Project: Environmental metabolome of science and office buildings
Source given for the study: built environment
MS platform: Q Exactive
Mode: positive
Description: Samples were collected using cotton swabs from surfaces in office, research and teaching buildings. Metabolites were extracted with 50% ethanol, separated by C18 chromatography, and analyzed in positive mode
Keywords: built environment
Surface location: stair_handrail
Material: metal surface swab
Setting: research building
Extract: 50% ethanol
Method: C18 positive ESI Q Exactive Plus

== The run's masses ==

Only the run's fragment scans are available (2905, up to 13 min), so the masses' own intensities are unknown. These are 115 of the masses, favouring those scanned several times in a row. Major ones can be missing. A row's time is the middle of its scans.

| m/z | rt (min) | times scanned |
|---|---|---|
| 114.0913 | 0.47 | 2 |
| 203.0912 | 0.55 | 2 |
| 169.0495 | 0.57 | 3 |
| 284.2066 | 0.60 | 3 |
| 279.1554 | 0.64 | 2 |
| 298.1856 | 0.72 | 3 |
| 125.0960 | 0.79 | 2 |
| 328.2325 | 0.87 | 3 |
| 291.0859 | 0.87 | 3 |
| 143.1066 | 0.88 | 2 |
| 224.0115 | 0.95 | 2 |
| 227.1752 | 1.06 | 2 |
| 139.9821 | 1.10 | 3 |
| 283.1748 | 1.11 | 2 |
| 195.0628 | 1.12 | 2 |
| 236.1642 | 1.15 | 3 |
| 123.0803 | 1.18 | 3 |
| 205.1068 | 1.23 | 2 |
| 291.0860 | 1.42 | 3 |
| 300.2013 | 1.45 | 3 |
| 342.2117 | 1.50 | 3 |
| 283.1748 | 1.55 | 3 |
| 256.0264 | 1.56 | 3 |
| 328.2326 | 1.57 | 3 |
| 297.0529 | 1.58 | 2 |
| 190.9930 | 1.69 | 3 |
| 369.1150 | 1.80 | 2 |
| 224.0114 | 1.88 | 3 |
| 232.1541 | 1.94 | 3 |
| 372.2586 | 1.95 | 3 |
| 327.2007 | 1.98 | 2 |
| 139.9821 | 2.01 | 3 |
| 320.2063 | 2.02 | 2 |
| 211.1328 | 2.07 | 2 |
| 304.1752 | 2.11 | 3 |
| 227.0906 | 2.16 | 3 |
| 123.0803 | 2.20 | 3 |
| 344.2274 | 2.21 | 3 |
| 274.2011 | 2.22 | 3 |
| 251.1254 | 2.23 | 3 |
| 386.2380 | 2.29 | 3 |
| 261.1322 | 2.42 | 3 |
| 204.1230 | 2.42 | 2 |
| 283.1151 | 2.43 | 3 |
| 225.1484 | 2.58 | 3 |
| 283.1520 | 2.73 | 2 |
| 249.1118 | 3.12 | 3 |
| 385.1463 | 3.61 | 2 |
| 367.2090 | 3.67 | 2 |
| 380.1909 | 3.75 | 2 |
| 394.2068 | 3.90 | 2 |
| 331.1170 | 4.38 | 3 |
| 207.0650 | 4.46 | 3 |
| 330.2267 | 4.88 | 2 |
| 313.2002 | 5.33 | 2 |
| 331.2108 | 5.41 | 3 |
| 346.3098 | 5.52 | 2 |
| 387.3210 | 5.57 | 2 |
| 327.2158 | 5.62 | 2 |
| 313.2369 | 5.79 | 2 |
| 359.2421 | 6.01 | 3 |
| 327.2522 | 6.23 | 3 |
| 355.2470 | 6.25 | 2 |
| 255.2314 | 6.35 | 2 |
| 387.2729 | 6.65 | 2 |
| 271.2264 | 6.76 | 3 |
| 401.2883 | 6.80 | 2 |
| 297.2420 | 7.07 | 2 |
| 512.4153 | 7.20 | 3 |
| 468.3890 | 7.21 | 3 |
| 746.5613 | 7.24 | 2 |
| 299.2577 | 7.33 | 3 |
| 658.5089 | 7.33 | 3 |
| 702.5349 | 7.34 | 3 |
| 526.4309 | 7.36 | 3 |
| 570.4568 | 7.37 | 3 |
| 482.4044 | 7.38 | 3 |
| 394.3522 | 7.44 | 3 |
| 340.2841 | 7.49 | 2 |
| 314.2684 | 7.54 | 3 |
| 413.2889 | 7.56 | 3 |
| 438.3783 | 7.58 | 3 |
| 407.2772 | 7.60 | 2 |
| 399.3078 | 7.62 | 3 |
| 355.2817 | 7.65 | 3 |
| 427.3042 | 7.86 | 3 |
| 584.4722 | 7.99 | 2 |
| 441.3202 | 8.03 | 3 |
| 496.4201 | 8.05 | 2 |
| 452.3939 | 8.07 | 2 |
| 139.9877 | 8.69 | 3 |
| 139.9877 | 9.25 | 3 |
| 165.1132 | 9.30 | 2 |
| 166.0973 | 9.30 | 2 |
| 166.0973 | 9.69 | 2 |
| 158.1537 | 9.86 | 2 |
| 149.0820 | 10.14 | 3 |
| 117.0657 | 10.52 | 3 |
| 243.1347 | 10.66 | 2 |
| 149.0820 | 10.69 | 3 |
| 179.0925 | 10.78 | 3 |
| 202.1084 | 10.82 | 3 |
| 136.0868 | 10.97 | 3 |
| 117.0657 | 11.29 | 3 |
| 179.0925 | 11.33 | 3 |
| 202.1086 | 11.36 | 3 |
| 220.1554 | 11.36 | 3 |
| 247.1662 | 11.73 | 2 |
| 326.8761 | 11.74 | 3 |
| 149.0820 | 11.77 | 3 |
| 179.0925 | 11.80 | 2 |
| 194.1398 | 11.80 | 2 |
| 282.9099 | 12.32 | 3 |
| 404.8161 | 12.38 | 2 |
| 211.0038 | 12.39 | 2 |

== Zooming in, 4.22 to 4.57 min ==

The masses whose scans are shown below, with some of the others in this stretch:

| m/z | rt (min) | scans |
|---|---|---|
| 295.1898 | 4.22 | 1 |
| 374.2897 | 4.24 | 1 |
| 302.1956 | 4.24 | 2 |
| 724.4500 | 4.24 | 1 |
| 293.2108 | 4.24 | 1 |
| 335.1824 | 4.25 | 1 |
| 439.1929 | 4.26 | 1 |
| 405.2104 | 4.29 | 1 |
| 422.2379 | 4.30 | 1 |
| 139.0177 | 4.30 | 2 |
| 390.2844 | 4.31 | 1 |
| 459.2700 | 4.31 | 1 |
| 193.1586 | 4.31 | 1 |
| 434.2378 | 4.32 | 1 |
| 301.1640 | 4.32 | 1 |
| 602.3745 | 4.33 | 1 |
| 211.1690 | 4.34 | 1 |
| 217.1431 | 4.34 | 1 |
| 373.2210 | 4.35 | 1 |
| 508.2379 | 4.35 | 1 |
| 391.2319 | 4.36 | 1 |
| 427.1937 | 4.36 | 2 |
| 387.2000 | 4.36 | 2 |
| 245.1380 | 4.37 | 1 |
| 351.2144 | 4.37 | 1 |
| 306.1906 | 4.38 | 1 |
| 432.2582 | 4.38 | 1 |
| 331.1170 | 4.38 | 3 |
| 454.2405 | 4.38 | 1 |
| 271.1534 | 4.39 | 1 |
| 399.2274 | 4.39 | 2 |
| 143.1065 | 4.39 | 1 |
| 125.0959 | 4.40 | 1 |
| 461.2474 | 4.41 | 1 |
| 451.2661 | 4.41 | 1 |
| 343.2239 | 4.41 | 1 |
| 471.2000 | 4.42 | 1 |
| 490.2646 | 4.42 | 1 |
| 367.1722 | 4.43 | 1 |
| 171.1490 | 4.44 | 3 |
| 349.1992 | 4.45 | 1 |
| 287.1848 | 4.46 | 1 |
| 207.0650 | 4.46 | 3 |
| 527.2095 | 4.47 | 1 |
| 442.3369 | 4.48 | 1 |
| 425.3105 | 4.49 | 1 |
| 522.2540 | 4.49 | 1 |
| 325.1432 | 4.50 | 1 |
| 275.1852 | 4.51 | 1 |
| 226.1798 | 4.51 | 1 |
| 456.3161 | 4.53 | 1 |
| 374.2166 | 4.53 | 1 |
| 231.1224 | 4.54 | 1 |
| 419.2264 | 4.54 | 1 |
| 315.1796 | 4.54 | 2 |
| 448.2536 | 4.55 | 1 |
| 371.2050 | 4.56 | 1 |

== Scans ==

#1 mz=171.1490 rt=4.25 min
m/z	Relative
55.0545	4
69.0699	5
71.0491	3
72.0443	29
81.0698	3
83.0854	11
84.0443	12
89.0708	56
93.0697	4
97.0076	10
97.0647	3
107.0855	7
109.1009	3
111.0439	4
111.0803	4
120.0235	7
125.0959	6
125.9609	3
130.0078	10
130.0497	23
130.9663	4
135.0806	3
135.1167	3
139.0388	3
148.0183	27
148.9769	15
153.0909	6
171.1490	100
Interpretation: Ion C9H19N2O+, likely [M+H]+ of C9H18N2O; structure open. Estimated probability 0.89.
Structure candidates for C9H18N2O [M+H]+, most likely first: 3-Cyclohexyl-1,1-dimethylurea, CN(C)C(=O)NC1CCCCC1 (0.14) | not listed (0.86)
Annotated peaks: 55.0545 C4H7+ | 69.0699 C5H9+ | 71.0491 C4H7O+ | 72.0443 C3H6NO+ (C6H13N lost) | 81.0698 C6H9+ (C3H10N2O lost) | 83.0854 C6H11+ (C3H8N2O lost) | 84.0443 C4H6NO+ (C5H13N lost) | 89.0708 C3H9N2O+ (C6H10 lost) | 93.0697 C7H9+ | 97.0647 C6H9O+ (C3H10N2 lost) | 107.0855 C8H11+ | 109.1009 C8H13+ (CH6N2O lost) | 111.0803 C7H11O+ (C2H8N2 lost) | 125.0959 C8H13O+ (CH6N2 lost) | 171.1490 C9H19N2O+ (precursor)

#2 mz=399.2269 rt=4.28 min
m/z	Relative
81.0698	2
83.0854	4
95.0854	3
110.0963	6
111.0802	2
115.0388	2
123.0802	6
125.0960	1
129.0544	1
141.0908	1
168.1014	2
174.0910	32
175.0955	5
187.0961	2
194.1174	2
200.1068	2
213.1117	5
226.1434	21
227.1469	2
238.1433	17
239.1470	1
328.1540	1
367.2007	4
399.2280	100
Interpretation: C23H30N2O4, [M+H]+: Mitragynine or an isomer (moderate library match). CCC1CN2CCc3c([nH]c4cccc(OC)c34)C2CC1C(=COC)C(=O)OC.
Annotated peaks: 110.0963 C7H12N+ | 129.0544 C6H9O3+ | 168.1014 C9H14NO2+ | 174.0910 C11H12NO+ | 194.1174 C11H16NO2+ | 200.1068 C13H14NO+ | 226.1434 C12H20NO3+ | 238.1433 C13H20NO3+ | 328.1540 C19H22NO4+ (C4H9N lost) | 367.2007 C22H27N2O3+ (CH4O lost) | 399.2280 C23H31N2O4+ (precursor)

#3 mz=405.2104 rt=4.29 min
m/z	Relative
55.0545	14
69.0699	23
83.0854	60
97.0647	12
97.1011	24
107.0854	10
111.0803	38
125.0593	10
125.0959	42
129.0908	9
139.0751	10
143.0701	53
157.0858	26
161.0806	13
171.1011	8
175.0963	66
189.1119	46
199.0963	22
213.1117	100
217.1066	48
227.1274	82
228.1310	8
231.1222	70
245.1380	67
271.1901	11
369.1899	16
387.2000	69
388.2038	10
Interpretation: Ion formula probably C19H33O9+.
Annotated peaks: 55.0545 C4H7+ | 69.0699 C5H9+ | 83.0854 C6H11+ | 97.0647 C6H9O+ | 97.1011 C7H13+ | 107.0854 C8H11+ | 111.0803 C7H11O+ | 125.0593 C7H9O2+ | 125.0959 C8H13O+ | 129.0908 C7H13O2+ | 139.0751 C8H11O2+ | 143.0701 C7H11O3+ | 157.0858 C8H13O3+ | 161.0806 C7H13O4+ | 171.1011 C9H15O3+ | 175.0963 C8H15O4+ | 189.1119 C9H17O4+ | 199.0963 C10H15O4+ | 213.1117 C11H17O4+ | 217.1066 C10H17O5+ | 227.1274 C12H19O4+ | 231.1222 C11H19O5+ | 245.1380 C12H21O5+ | 271.1901 C15H27O4+ | 369.1899 C19H29O7+ (2 H2O lost) | 387.2000 C19H31O8+ (H2O lost)

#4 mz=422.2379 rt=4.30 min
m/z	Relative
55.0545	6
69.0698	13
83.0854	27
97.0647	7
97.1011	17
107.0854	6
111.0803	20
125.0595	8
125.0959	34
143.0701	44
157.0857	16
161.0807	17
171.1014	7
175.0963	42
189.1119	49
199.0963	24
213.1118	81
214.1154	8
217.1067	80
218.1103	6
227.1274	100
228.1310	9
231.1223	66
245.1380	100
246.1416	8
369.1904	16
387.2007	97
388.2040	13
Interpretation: Ion formula probably C19H36NO9+.
Annotated peaks: 55.0545 C4H7+ | 69.0698 C5H9+ | 83.0854 C6H11+ | 97.0647 C6H9O+ | 97.1011 C7H13+ | 107.0854 C8H11+ | 111.0803 C7H11O+ | 125.0595 C7H9O2+ | 125.0959 C8H13O+ | 143.0701 C7H11O3+ | 157.0857 C8H13O3+ | 161.0807 C7H13O4+ | 171.1014 C9H15O3+ | 175.0963 C8H15O4+ | 189.1119 C9H17O4+ | 199.0963 C10H15O4+ | 213.1118 C11H17O4+ | 217.1067 C10H17O5+ | 227.1274 C12H19O4+ | 231.1223 C11H19O5+ | 245.1380 C12H21O5+ | 369.1904 C19H29O7+ (2 H2O + NH3 lost) | 387.2007 C19H31O8+ (H2O + NH3 lost)

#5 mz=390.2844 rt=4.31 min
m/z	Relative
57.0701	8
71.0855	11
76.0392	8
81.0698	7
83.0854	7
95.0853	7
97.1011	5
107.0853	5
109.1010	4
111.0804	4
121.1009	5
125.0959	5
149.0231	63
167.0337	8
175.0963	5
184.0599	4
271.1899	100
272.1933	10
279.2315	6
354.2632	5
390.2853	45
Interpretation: Ion formula probably C20H40NO6+. This scan alone may not settle the call. Estimated probability 0.74.
Annotated peaks: 57.0701 C4H9+ | 71.0855 C5H11+ | 76.0392 C2H6NO2+ | 81.0698 C6H9+ | 83.0854 C6H11+ | 95.0853 C7H11+ | 97.1011 C7H13+ | 107.0853 C8H11+ | 109.1010 C8H13+ | 111.0804 C7H11O+ | 121.1009 C9H13+ | 125.0959 C8H13O+ | 149.0231 C8H5O3+ | 167.0337 C8H7O4+ | 175.0963 C8H15O4+ | 184.0599 C8H10NO4+ | 271.1899 C15H27O4+ | 279.2315 C18H31O2+ | 354.2632 C20H36NO4+ (2 H2O lost) | 390.2853 C20H40NO6+ (precursor)

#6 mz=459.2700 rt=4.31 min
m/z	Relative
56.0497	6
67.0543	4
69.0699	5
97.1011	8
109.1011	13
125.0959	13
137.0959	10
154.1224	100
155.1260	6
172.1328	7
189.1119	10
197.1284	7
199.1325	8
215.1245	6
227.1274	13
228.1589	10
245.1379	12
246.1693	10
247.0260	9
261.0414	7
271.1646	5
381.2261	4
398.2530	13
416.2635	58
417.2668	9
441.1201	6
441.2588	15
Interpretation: Ion C22H39N2O8+, likely [M+H]+ of C22H38N2O8; structure open. Estimated probability 0.90.
Annotated peaks: 56.0497 C3H6N+ | 67.0543 C5H7+ | 69.0699 C5H9+ | 97.1011 C7H13+ | 109.1011 C8H13+ | 125.0959 C8H13O+ | 137.0959 C9H13O+ | 154.1224 C9H16NO+ | 172.1328 C9H18NO2+ | 189.1119 C9H17O4+ | 197.1284 C10H17N2O2+ | 199.1325 C11H19O3+ | 227.1274 C12H19O4+ | 228.1589 C12H22NO3+ | 245.1379 C12H21O5+ | 246.1693 C12H24NO4+ | 271.1646 C13H23N2O4+ | 381.2261 C21H33O6+ (CH6N2O2 lost) | 398.2530 C21H36NO6+ (CH3NO2 lost) | 416.2635 C21H38NO7+ (HNCO lost) | 441.2588 C22H37N2O7+ (H2O lost)

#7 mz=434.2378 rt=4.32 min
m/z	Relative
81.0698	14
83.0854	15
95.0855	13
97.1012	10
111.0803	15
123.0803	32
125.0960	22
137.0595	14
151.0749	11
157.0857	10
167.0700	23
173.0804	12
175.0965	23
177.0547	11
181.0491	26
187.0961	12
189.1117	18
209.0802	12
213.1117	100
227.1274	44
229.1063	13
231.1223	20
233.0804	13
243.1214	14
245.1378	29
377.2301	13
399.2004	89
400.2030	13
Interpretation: Ion C20H36NO9+, likely [M+NH4]+ of C20H32O9; structure open. Estimated probability 0.95.
Annotated peaks: 81.0698 C6H9+ | 83.0854 C6H11+ | 95.0855 C7H11+ | 97.1012 C7H13+ | 111.0803 C7H11O+ | 123.0803 C8H11O+ | 125.0960 C8H13O+ | 137.0595 C8H9O2+ | 151.0749 C9H11O2+ | 157.0857 C8H13O3+ | 167.0700 C9H11O3+ | 173.0804 C8H13O4+ | 175.0965 C8H15O4+ | 177.0547 C10H9O3+ | 181.0491 C9H9O4+ | 187.0961 C9H15O4+ | 189.1117 C9H17O4+ | 209.0802 C11H13O4+ | 213.1117 C11H17O4+ | 227.1274 C12H19O4+ | 229.1063 C11H17O5+ | 231.1223 C11H19O5+ | 233.0804 C13H13O4+ | 243.1214 C12H19O5+ | 245.1378 C12H21O5+ | 399.2004 C20H31O8+ (H2O + NH3 lost)

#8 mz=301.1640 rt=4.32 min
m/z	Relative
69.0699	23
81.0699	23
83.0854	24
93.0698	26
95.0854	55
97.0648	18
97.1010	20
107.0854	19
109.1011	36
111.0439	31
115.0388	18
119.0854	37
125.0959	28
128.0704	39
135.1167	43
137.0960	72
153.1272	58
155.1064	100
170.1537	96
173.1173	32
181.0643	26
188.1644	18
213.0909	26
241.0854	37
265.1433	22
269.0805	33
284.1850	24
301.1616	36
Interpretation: Ion formula probably C15H25O6+. Estimated probability 0.59.
Structure candidates for C15H24O6 [M+H]+, most likely first: CC(CCCCC=CC(=O)O)OC1OC(C)C(O)C=C1O (0.10) | CCOC(=O)C1(C(=O)C(C)OC(=O)C(C)O)CCCCC1 (0.03) | not listed (0.87)
Annotated peaks: 69.0699 C5H9+ | 81.0699 C6H9+ | 83.0854 C6H11+ | 93.0698 C7H9+ | 95.0854 C7H11+ | 97.0648 C6H9O+ | 97.1010 C7H13+ | 107.0854 C8H11+ | 109.1011 C8H13+ | 111.0439 C6H7O2+ | 115.0388 C5H7O3+ | 119.0854 C9H11+ | 125.0959 C8H13O+ | 135.1167 C10H15+ | 137.0960 C9H13O+ | 153.1272 C10H17O+ | 155.1064 C9H15O2+ | 173.1173 C9H17O3+ | 213.0909 C14H13O2+ | 265.1433 C15H21O4+ (2 H2O lost) | 301.1616 C15H25O6+ (precursor)

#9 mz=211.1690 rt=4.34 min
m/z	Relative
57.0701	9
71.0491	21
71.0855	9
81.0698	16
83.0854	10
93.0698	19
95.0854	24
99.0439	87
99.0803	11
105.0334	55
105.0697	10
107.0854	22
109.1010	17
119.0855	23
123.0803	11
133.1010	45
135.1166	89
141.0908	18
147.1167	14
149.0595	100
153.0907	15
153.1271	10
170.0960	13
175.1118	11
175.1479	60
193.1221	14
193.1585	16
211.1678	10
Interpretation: Ion C13H23O2+, likely [M+H]+ of C13H22O2; structure open. Estimated probability 0.99.
Annotated peaks: 57.0701 C4H9+ | 71.0491 C4H7O+ | 71.0855 C5H11+ | 81.0698 C6H9+ | 83.0854 C6H11+ | 93.0698 C7H9+ | 95.0854 C7H11+ | 99.0439 C5H7O2+ | 99.0803 C6H11O+ | 105.0697 C8H9+ | 107.0854 C8H11+ | 109.1010 C8H13+ | 123.0803 C8H11O+ (C5H12O lost) | 133.1010 C10H13+ | 135.1166 C10H15+ (C3H8O2 lost) | 141.0908 C8H13O2+ (C5H10 lost) | 147.1167 C11H15+ | 153.0907 C9H13O2+ (C4H10 lost) | 153.1271 C10H17O+ (C3H6O lost) | 175.1479 C13H19+ (2 H2O lost) | 193.1585 C13H21O+ (H2O lost) | 211.1678 C13H23O2+ (precursor)

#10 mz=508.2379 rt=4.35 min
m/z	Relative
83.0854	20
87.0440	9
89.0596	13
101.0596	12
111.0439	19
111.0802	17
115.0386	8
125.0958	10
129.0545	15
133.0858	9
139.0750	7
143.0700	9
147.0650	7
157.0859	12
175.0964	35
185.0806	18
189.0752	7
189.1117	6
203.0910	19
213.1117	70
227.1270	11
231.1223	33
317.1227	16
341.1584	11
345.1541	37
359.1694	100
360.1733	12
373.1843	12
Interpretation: Ion C22H38NO12+, likely [M+NH4]+ of C22H34O12; structure open. This scan alone may not settle the call. Estimated probability 0.76.
Annotated peaks: 83.0854 C6H11+ | 87.0440 C4H7O2+ | 89.0596 C4H9O2+ | 101.0596 C5H9O2+ | 111.0439 C6H7O2+ | 111.0802 C7H11O+ | 115.0386 C5H7O3+ | 125.0958 C8H13O+ | 129.0545 C6H9O3+ | 133.0858 C6H13O3+ | 139.0750 C8H11O2+ | 143.0700 C7H11O3+ | 147.0650 C6H11O4+ | 157.0859 C8H13O3+ | 175.0964 C8H15O4+ | 185.0806 C9H13O4+ | 189.0752 C8H13O5+ | 189.1117 C9H17O4+ | 203.0910 C9H15O5+ | 213.1117 C11H17O4+ | 227.1270 C12H19O4+ | 231.1223 C11H19O5+ | 317.1227 C14H21O8+ | 341.1584 C17H25O7+ | 345.1541 C16H25O8+ | 359.1694 C17H27O8+ | 373.1843 C18H29O8+

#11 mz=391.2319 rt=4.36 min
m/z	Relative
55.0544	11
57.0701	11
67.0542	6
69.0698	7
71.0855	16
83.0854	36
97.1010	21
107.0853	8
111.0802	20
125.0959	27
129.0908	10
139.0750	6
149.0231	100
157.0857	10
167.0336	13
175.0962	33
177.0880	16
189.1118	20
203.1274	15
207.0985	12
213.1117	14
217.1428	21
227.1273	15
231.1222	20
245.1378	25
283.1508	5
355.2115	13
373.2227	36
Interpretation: Ion formula probably C19H35O8+.
Annotated peaks: 55.0544 C4H7+ | 57.0701 C4H9+ | 67.0542 C5H7+ | 69.0698 C5H9+ | 71.0855 C5H11+ | 83.0854 C6H11+ | 97.1010 C7H13+ | 107.0853 C8H11+ | 111.0802 C7H11O+ | 125.0959 C8H13O+ | 129.0908 C7H13O2+ | 139.0750 C8H11O2+ | 149.0231 C8H5O3+ | 157.0857 C8H13O3+ | 167.0336 C8H7O4+ | 175.0962 C8H15O4+ | 189.1118 C9H17O4+ | 203.1274 C10H19O4+ | 213.1117 C11H17O4+ | 217.1428 C11H21O4+ | 227.1273 C12H19O4+ | 231.1222 C11H19O5+ | 245.1378 C12H21O5+ | 355.2115 C19H31O6+ (2 H2O lost) | 373.2227 C19H33O7+ (H2O lost)

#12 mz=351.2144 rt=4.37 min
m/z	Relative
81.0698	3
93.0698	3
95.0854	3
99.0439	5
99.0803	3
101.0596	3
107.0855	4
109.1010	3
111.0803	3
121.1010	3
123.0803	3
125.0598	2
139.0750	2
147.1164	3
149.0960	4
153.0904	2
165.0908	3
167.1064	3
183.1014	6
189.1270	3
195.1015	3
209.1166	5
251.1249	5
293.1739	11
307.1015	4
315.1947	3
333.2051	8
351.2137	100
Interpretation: Precursor loses H2O to 333.2051. By mass alone: 149.0960 C10H13O+, 147.1164 C11H15+, 125.0598 C7H9O2+, 123.0803 C8H11O+, 121.1010 C9H13+, 111.0803 C7H11O+, 109.1010 C8H13+, 107.0855 C8H11+, 101.0596 C5H9O2+, 99.0803 C6H11O+, 99.0439 C5H7O2+, 95.0854 C7H11+, 93.0698 C7H9+, 81.0698 C6H9+.

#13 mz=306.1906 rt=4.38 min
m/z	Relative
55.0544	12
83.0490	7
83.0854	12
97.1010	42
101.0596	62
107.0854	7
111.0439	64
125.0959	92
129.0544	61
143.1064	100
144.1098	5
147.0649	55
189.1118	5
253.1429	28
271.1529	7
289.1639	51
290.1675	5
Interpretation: [M+NH4]+ of C14H24O6; a weak lead is Mono(2-ethyl-5-carboxypentyl) adipate, CCC(CCCC(=O)O)COC(=O)CCCCC(=O)O or something close to it. Estimated probability 0.51.
Structure candidates for C14H24O6 [M+NH4]+, most likely first: Mono(2-ethyl-5-carboxypentyl) adipate, CCC(CCCC(=O)O)COC(=O)CCCCC(=O)O (0.11) | 2-hydroxy-2-(4-hydroxyheptyl)-1,3-dioxonane-4,9-dione, CCCC(O)CCCC1(O)OC(=O)CCCCC(=O)O1 (0.04) | not listed (0.85)
Annotated peaks: 55.0544 C4H7+ | 83.0490 C5H7O+ | 83.0854 C6H11+ | 97.1010 C7H13+ | 101.0596 C5H9O2+ | 107.0854 C8H11+ | 111.0439 C6H7O2+ | 125.0959 C8H13O+ | 129.0544 C6H9O3+ | 143.1064 C8H15O2+ | 147.0649 C6H11O4+ | 189.1118 C9H17O4+ | 253.1429 C14H21O4+ (2 H2O + NH3 lost) | 271.1529 C14H23O5+ (H2O + NH3 lost) | 289.1639 C14H25O6+ (NH3 lost)

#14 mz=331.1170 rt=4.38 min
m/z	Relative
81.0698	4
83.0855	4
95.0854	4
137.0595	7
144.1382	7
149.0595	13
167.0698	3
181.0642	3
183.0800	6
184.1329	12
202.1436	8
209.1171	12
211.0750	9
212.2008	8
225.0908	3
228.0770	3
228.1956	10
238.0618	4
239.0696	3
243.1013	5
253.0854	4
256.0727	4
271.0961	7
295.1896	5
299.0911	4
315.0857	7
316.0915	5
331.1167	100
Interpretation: Ion formula probably C18H19O6+. Estimated probability 0.83.
Structure candidates for C18H18O6 [M+H]+, most likely first: COc1c2c(c(C=O)c3c(COC(C)=O)coc13)C(C)C(O)C=C2 (0.10) | not listed (0.90)
Annotated peaks: 81.0698 C6H9+ | 83.0855 C6H11+ | 95.0854 C7H11+ | 137.0595 C8H9O2+ | 149.0595 C9H9O2+ | 167.0698 C9H11O3+ | 181.0642 C13H9O+ | 183.0800 C13H11O+ | 211.0750 C14H11O2+ | 225.0908 C15H13O2+ | 228.0770 C14H12O3+• | 238.0618 C15H10O3+• | 239.0696 C15H11O3+ (C3H8O3 lost) | 243.1013 C15H15O3+ (C3H4O3 lost) | 253.0854 C16H13O3+ (C2H6O3 lost) | 256.0727 C15H12O4+• | 271.0961 C16H15O4+ (C2H4O2 lost) | 299.0911 C17H15O5+ (CH4O lost) | 315.0857 C17H15O6+ (CH4 lost) | 331.1167 C18H19O6+ (precursor)

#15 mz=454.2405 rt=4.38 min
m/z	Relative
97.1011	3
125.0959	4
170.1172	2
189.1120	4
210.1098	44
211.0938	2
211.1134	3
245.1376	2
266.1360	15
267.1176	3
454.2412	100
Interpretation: Formula candidates: C21H37NNaO8+ 0.32. By mass alone: 125.0959 C8H13O+, 97.1011 C7H13+.

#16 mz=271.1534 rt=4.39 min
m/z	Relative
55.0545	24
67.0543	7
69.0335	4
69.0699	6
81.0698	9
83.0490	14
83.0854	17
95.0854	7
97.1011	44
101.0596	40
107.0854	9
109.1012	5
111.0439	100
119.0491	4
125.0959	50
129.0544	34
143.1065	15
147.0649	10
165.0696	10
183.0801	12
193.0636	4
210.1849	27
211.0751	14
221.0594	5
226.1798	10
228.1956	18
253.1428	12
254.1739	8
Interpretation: Appears at about the same time as scan 13, and together they fit one molecule, C14H24O6, as [M+NH4]+ there and [M+H-H2O]+ here. The ion is then C14H23O5+.
Annotated peaks: 55.0545 C4H7+ | 67.0543 C5H7+ | 69.0335 C4H5O+ | 69.0699 C5H9+ | 81.0698 C6H9+ | 83.0490 C5H7O+ | 83.0854 C6H11+ | 95.0854 C7H11+ | 97.1011 C7H13+ | 101.0596 C5H9O2+ | 107.0854 C8H11+ | 109.1012 C8H13+ | 111.0439 C6H7O2+ | 119.0491 C8H7O+ | 125.0959 C8H13O+ | 129.0544 C6H9O3+ | 143.1065 C8H15O2+ | 147.0649 C6H11O4+ | 183.0801 C13H11O+ | 253.1428 C14H21O4+ (H2O lost)

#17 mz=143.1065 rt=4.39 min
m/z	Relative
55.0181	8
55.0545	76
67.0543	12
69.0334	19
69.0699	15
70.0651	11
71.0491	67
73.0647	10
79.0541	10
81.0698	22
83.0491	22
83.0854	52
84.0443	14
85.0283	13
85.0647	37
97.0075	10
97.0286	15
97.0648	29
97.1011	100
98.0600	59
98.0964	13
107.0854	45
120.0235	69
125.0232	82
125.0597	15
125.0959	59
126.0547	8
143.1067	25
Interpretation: Precursor loses H2O to 125.0959, 2 H2O to 107.0854, CH2O2 to 97.1011, C2H4O2 to 83.0854. By mass alone: 125.0959 C8H13O+, 98.0964 C6H12N+, 98.0600 C5H8NO+, 97.1011 C7H13+, 97.0648 C6H9O+, 85.0647 C5H9O+, 85.0283 C4H5O2+, 84.0443 C4H6NO+, 83.0854 C6H11+, 83.0491 C5H7O+, 81.0698 C6H9+, 73.0647 C4H9O+, 71.0491 C4H7O+, 70.0651 C4H8N+, 69.0699 C5H9+, 69.0334 C4H5O+, 67.0543 C5H7+, 55.0545 C4H7+, 55.0181 C3H3O+.

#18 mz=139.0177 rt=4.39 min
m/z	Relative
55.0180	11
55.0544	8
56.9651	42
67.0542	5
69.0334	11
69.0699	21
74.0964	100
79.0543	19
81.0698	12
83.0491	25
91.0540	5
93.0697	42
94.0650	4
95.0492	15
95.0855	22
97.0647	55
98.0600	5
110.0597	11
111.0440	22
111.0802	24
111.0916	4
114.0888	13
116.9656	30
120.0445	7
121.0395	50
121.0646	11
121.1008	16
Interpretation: By mass alone: 55.0544 C4H7+.

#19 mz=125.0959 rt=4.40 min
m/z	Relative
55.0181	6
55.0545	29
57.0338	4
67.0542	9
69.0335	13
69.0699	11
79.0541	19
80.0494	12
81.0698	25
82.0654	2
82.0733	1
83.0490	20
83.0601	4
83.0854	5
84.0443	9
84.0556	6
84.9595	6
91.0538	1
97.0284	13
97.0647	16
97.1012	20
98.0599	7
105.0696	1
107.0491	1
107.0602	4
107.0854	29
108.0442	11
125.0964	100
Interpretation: Ion C8H13O+, likely [M+H]+ of C8H12O; structure open. Estimated probability 0.75.
Annotated peaks: 55.0181 C3H3O+ (C5H10 lost) | 55.0545 C4H7+ (C4H6O lost) | 57.0338 C3H5O+ (C5H8 lost) | 67.0542 C5H7+ (C3H6O lost) | 69.0335 C4H5O+ (C4H8 lost) | 69.0699 C5H9+ (C3H4O lost) | 79.0541 C6H7+ (C2H6O lost) | 81.0698 C6H9+ (C2H4O lost) | 83.0490 C5H7O+ (C3H6 lost) | 83.0854 C6H11+ (C2H2O lost) | 91.0538 C7H7+ | 97.0647 C6H9O+ (C2H4 lost) | 97.1012 C7H13+ (CO lost) | 107.0854 C8H11+ (H2O lost) | 125.0964 C8H13O+ (precursor)

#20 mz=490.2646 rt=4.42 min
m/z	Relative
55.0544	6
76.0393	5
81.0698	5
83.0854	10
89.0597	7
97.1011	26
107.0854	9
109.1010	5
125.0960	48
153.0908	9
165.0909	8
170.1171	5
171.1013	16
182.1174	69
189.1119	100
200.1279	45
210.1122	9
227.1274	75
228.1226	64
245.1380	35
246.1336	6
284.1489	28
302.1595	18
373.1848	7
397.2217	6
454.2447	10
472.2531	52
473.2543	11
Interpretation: Ion formula C23H40NO10+; adduct and structure open. Estimated probability 0.99.
Annotated peaks: 55.0544 C4H7+ | 76.0393 C2H6NO2+ | 81.0698 C6H9+ | 83.0854 C6H11+ | 89.0597 C4H9O2+ | 97.1011 C7H13+ | 107.0854 C8H11+ | 109.1010 C8H13+ | 125.0960 C8H13O+ | 153.0908 C9H13O2+ | 165.0909 C10H13O2+ | 170.1171 C9H16NO2+ | 171.1013 C9H15O3+ | 182.1174 C10H16NO2+ | 189.1119 C9H17O4+ | 200.1279 C10H18NO3+ | 210.1122 C11H16NO3+ | 227.1274 C12H19O4+ | 228.1226 C11H18NO4+ | 245.1380 C12H21O5+ | 246.1336 C11H20NO5+ | 284.1489 C14H22NO5+ | 302.1595 C14H24NO6+ | 373.1848 C18H29O8+ | 397.2217 C21H33O7+ (C2H7NO3 lost) | 472.2531 C23H38NO9+ (H2O lost)

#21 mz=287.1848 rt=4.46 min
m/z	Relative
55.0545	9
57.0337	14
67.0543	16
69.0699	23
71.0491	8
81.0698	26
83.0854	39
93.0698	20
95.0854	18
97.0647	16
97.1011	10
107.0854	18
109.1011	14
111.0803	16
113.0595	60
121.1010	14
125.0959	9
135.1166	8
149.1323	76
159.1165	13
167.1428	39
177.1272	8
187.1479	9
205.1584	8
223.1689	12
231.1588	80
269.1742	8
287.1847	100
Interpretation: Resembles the [M+H]+ spectrum of Dodecanedioic acid (O=C(O)CCCCCCCCCCC(=O)O, m/z 231.1591); the precursor differs by +C3H4O. That gives C15H26O5 ([M+H]+). The scaffold is a hypothesis.
Annotated peaks: 55.0545 C4H7+ | 57.0337 C3H5O+ | 67.0543 C5H7+ | 69.0699 C5H9+ | 71.0491 C4H7O+ | 81.0698 C6H9+ | 83.0854 C6H11+ | 93.0698 C7H9+ | 95.0854 C7H11+ | 97.0647 C6H9O+ | 97.1011 C7H13+ | 107.0854 C8H11+ | 109.1011 C8H13+ | 111.0803 C7H11O+ | 113.0595 C6H9O2+ | 121.1010 C9H13+ | 125.0959 C8H13O+ | 135.1166 C10H15+ | 149.1323 C11H17+ | 159.1165 C12H15+ | 167.1428 C11H19O+ | 177.1272 C12H17O+ | 205.1584 C14H21O+ | 223.1689 C14H23O2+ (CH2O2 + H2O lost) | 231.1588 C12H23O4+ (C3H4O lost) | 269.1742 C15H25O4+ (H2O lost) | 287.1847 C15H27O5+ (precursor)

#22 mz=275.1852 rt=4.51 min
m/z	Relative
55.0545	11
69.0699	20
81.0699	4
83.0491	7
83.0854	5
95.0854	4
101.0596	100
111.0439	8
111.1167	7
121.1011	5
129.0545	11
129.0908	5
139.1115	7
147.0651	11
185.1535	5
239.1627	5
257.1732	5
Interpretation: Ion C14H27O5+, likely [M+H]+ of C14H26O5; structure open. Estimated probability 0.98.
Annotated peaks: 55.0545 C4H7+ | 69.0699 C5H9+ | 81.0699 C6H9+ | 83.0491 C5H7O+ | 83.0854 C6H11+ | 95.0854 C7H11+ | 101.0596 C5H9O2+ | 111.0439 C6H7O2+ | 111.1167 C8H15+ | 121.1011 C9H13+ | 129.0545 C6H9O3+ | 129.0908 C7H13O2+ | 139.1115 C9H15O+ | 147.0651 C6H11O4+ | 185.1535 C11H21O2+ (C3H6O3 lost)

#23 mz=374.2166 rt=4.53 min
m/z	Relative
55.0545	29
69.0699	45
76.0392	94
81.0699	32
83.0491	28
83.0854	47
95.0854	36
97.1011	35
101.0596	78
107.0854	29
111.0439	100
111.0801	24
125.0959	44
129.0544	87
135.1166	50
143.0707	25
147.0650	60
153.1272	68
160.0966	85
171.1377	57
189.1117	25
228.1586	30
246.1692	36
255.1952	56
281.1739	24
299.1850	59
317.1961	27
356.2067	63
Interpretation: Ion C18H32NO7+, likely [M+H]+ of C18H31NO7; structure open. Estimated probability 0.96.
Annotated peaks: 55.0545 C4H7+ | 69.0699 C5H9+ | 76.0392 C2H6NO2+ | 81.0699 C6H9+ | 83.0491 C5H7O+ | 83.0854 C6H11+ | 95.0854 C7H11+ | 97.1011 C7H13+ | 101.0596 C5H9O2+ | 107.0854 C8H11+ | 111.0439 C6H7O2+ | 111.0801 C7H11O+ | 125.0959 C8H13O+ | 129.0544 C6H9O3+ | 135.1166 C10H15+ | 143.0707 C7H11O3+ | 147.0650 C6H11O4+ | 153.1272 C10H17O+ | 160.0966 C7H14NO3+ | 171.1377 C10H19O2+ | 189.1117 C9H17O4+ | 228.1586 C12H22NO3+ | 246.1692 C12H24NO4+ | 255.1952 C15H27O3+ | 281.1739 C16H25O4+ (C2H7NO3 lost) | 299.1850 C16H27O5+ (C2H5NO2 lost) | 317.1961 C16H29O6+ (C2H3NO lost) | 356.2067 C18H30NO6+ (H2O lost)

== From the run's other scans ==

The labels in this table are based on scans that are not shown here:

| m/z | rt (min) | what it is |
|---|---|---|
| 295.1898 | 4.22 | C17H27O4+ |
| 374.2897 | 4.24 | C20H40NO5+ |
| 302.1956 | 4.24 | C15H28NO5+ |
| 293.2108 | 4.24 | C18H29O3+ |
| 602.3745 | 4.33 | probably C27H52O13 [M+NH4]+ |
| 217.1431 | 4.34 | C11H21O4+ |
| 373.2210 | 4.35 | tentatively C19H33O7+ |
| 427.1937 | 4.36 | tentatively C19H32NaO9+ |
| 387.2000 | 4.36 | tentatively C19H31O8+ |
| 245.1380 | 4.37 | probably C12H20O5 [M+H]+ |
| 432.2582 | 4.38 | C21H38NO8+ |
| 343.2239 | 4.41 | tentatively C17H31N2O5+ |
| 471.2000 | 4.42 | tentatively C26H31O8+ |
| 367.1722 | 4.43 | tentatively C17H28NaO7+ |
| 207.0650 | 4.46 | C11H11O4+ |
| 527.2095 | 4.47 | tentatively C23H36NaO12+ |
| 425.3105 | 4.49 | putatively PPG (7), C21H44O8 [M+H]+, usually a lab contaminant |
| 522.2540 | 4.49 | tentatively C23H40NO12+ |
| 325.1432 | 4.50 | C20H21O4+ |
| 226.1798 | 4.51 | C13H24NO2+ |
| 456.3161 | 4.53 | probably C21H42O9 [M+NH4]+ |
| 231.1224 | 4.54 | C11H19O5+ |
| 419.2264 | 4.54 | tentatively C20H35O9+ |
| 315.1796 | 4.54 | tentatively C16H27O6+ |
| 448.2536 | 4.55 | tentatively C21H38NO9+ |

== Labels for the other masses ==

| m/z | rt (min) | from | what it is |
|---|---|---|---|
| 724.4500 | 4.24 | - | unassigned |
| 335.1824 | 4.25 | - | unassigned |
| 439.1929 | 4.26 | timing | probably [M+Na]+ of the molecule that gives 434.2378 (C20H32O9) |
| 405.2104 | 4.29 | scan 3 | tentatively C19H33O9+ |
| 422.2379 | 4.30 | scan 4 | tentatively C19H36NO9+ |
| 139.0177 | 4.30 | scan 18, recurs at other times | unassigned (perhaps background, or a peak's tail) |
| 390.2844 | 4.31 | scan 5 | tentatively C20H40NO6+ |
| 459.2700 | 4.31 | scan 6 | probably C22H38N2O8 [M+H]+ |
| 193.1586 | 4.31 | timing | probably [M+H-H2O]+ of the molecule that gives 211.1690 (C13H22O2) |
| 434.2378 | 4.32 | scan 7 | probably C20H32O9 [M+NH4]+ |
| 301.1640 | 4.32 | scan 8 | tentatively C15H25O6+ |
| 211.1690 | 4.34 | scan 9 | probably C13H22O2 [M+H]+ |
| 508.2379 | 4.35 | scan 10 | probably C22H34O12 [M+NH4]+ |
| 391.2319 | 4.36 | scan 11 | tentatively C19H35O8+ |
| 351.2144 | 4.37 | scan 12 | unassigned |
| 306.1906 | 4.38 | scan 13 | tentatively Mono(2-ethyl-5-carboxypentyl) adipate or an isomer, C14H24O6 [M+NH4]+, usually a lab contaminant |
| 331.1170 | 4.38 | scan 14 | tentatively C18H19O6+ |
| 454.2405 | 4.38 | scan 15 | unassigned |
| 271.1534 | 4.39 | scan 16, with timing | probably [M+H-H2O]+ of the molecule that gives 306.1906 (tentatively Mono(2-ethyl-5-carboxypentyl) adipate or an isomer), usually a lab contaminant |
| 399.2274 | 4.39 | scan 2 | tentatively Mitragynine or an isomer, C23H30N2O4 [M+H]+ |
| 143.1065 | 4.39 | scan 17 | unassigned |
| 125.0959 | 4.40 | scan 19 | probably C8H12O [M+H]+ |
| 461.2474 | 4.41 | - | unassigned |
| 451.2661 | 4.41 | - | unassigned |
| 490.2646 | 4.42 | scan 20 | C23H40NO10+ |
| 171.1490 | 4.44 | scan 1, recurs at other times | probably C9H18N2O [M+H]+ (perhaps background, or a peak's tail) |
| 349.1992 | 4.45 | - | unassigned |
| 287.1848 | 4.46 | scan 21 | probably C15H26O5 [M+H]+ |
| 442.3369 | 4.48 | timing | probably [M+NH4]+ of the molecule that gives 425.3105 (putatively PPG (7)), usually a lab contaminant |
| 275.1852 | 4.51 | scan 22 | probably C14H26O5 [M+H]+ |
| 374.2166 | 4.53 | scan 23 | probably C18H31NO7 [M+H]+ |
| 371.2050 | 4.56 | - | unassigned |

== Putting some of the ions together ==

- At 4.32 min, 2 masses probably come from one molecule, C20H32O9: 434.2378 [M+NH4]+ and 439.1929 [M+Na]+.
- At 4.34 min, 2 masses probably come from one molecule, C13H22O2: 211.1690 [M+H]+ and 193.1586 [M+H-H2O]+.
- At 4.38 min, 2 masses probably come from one molecule, tentatively Mono(2-ethyl-5-carboxypentyl) adipate or an isomer (C14H24O6), usually a lab contaminant: 306.1906 [M+NH4]+ and 271.1534 [M+H-H2O]+.
- At 4.49 min, 2 masses probably come from one molecule, putatively PPG (7) (C21H44O8), usually a lab contaminant: 425.3105 [M+H]+ and 442.3369 [M+NH4]+.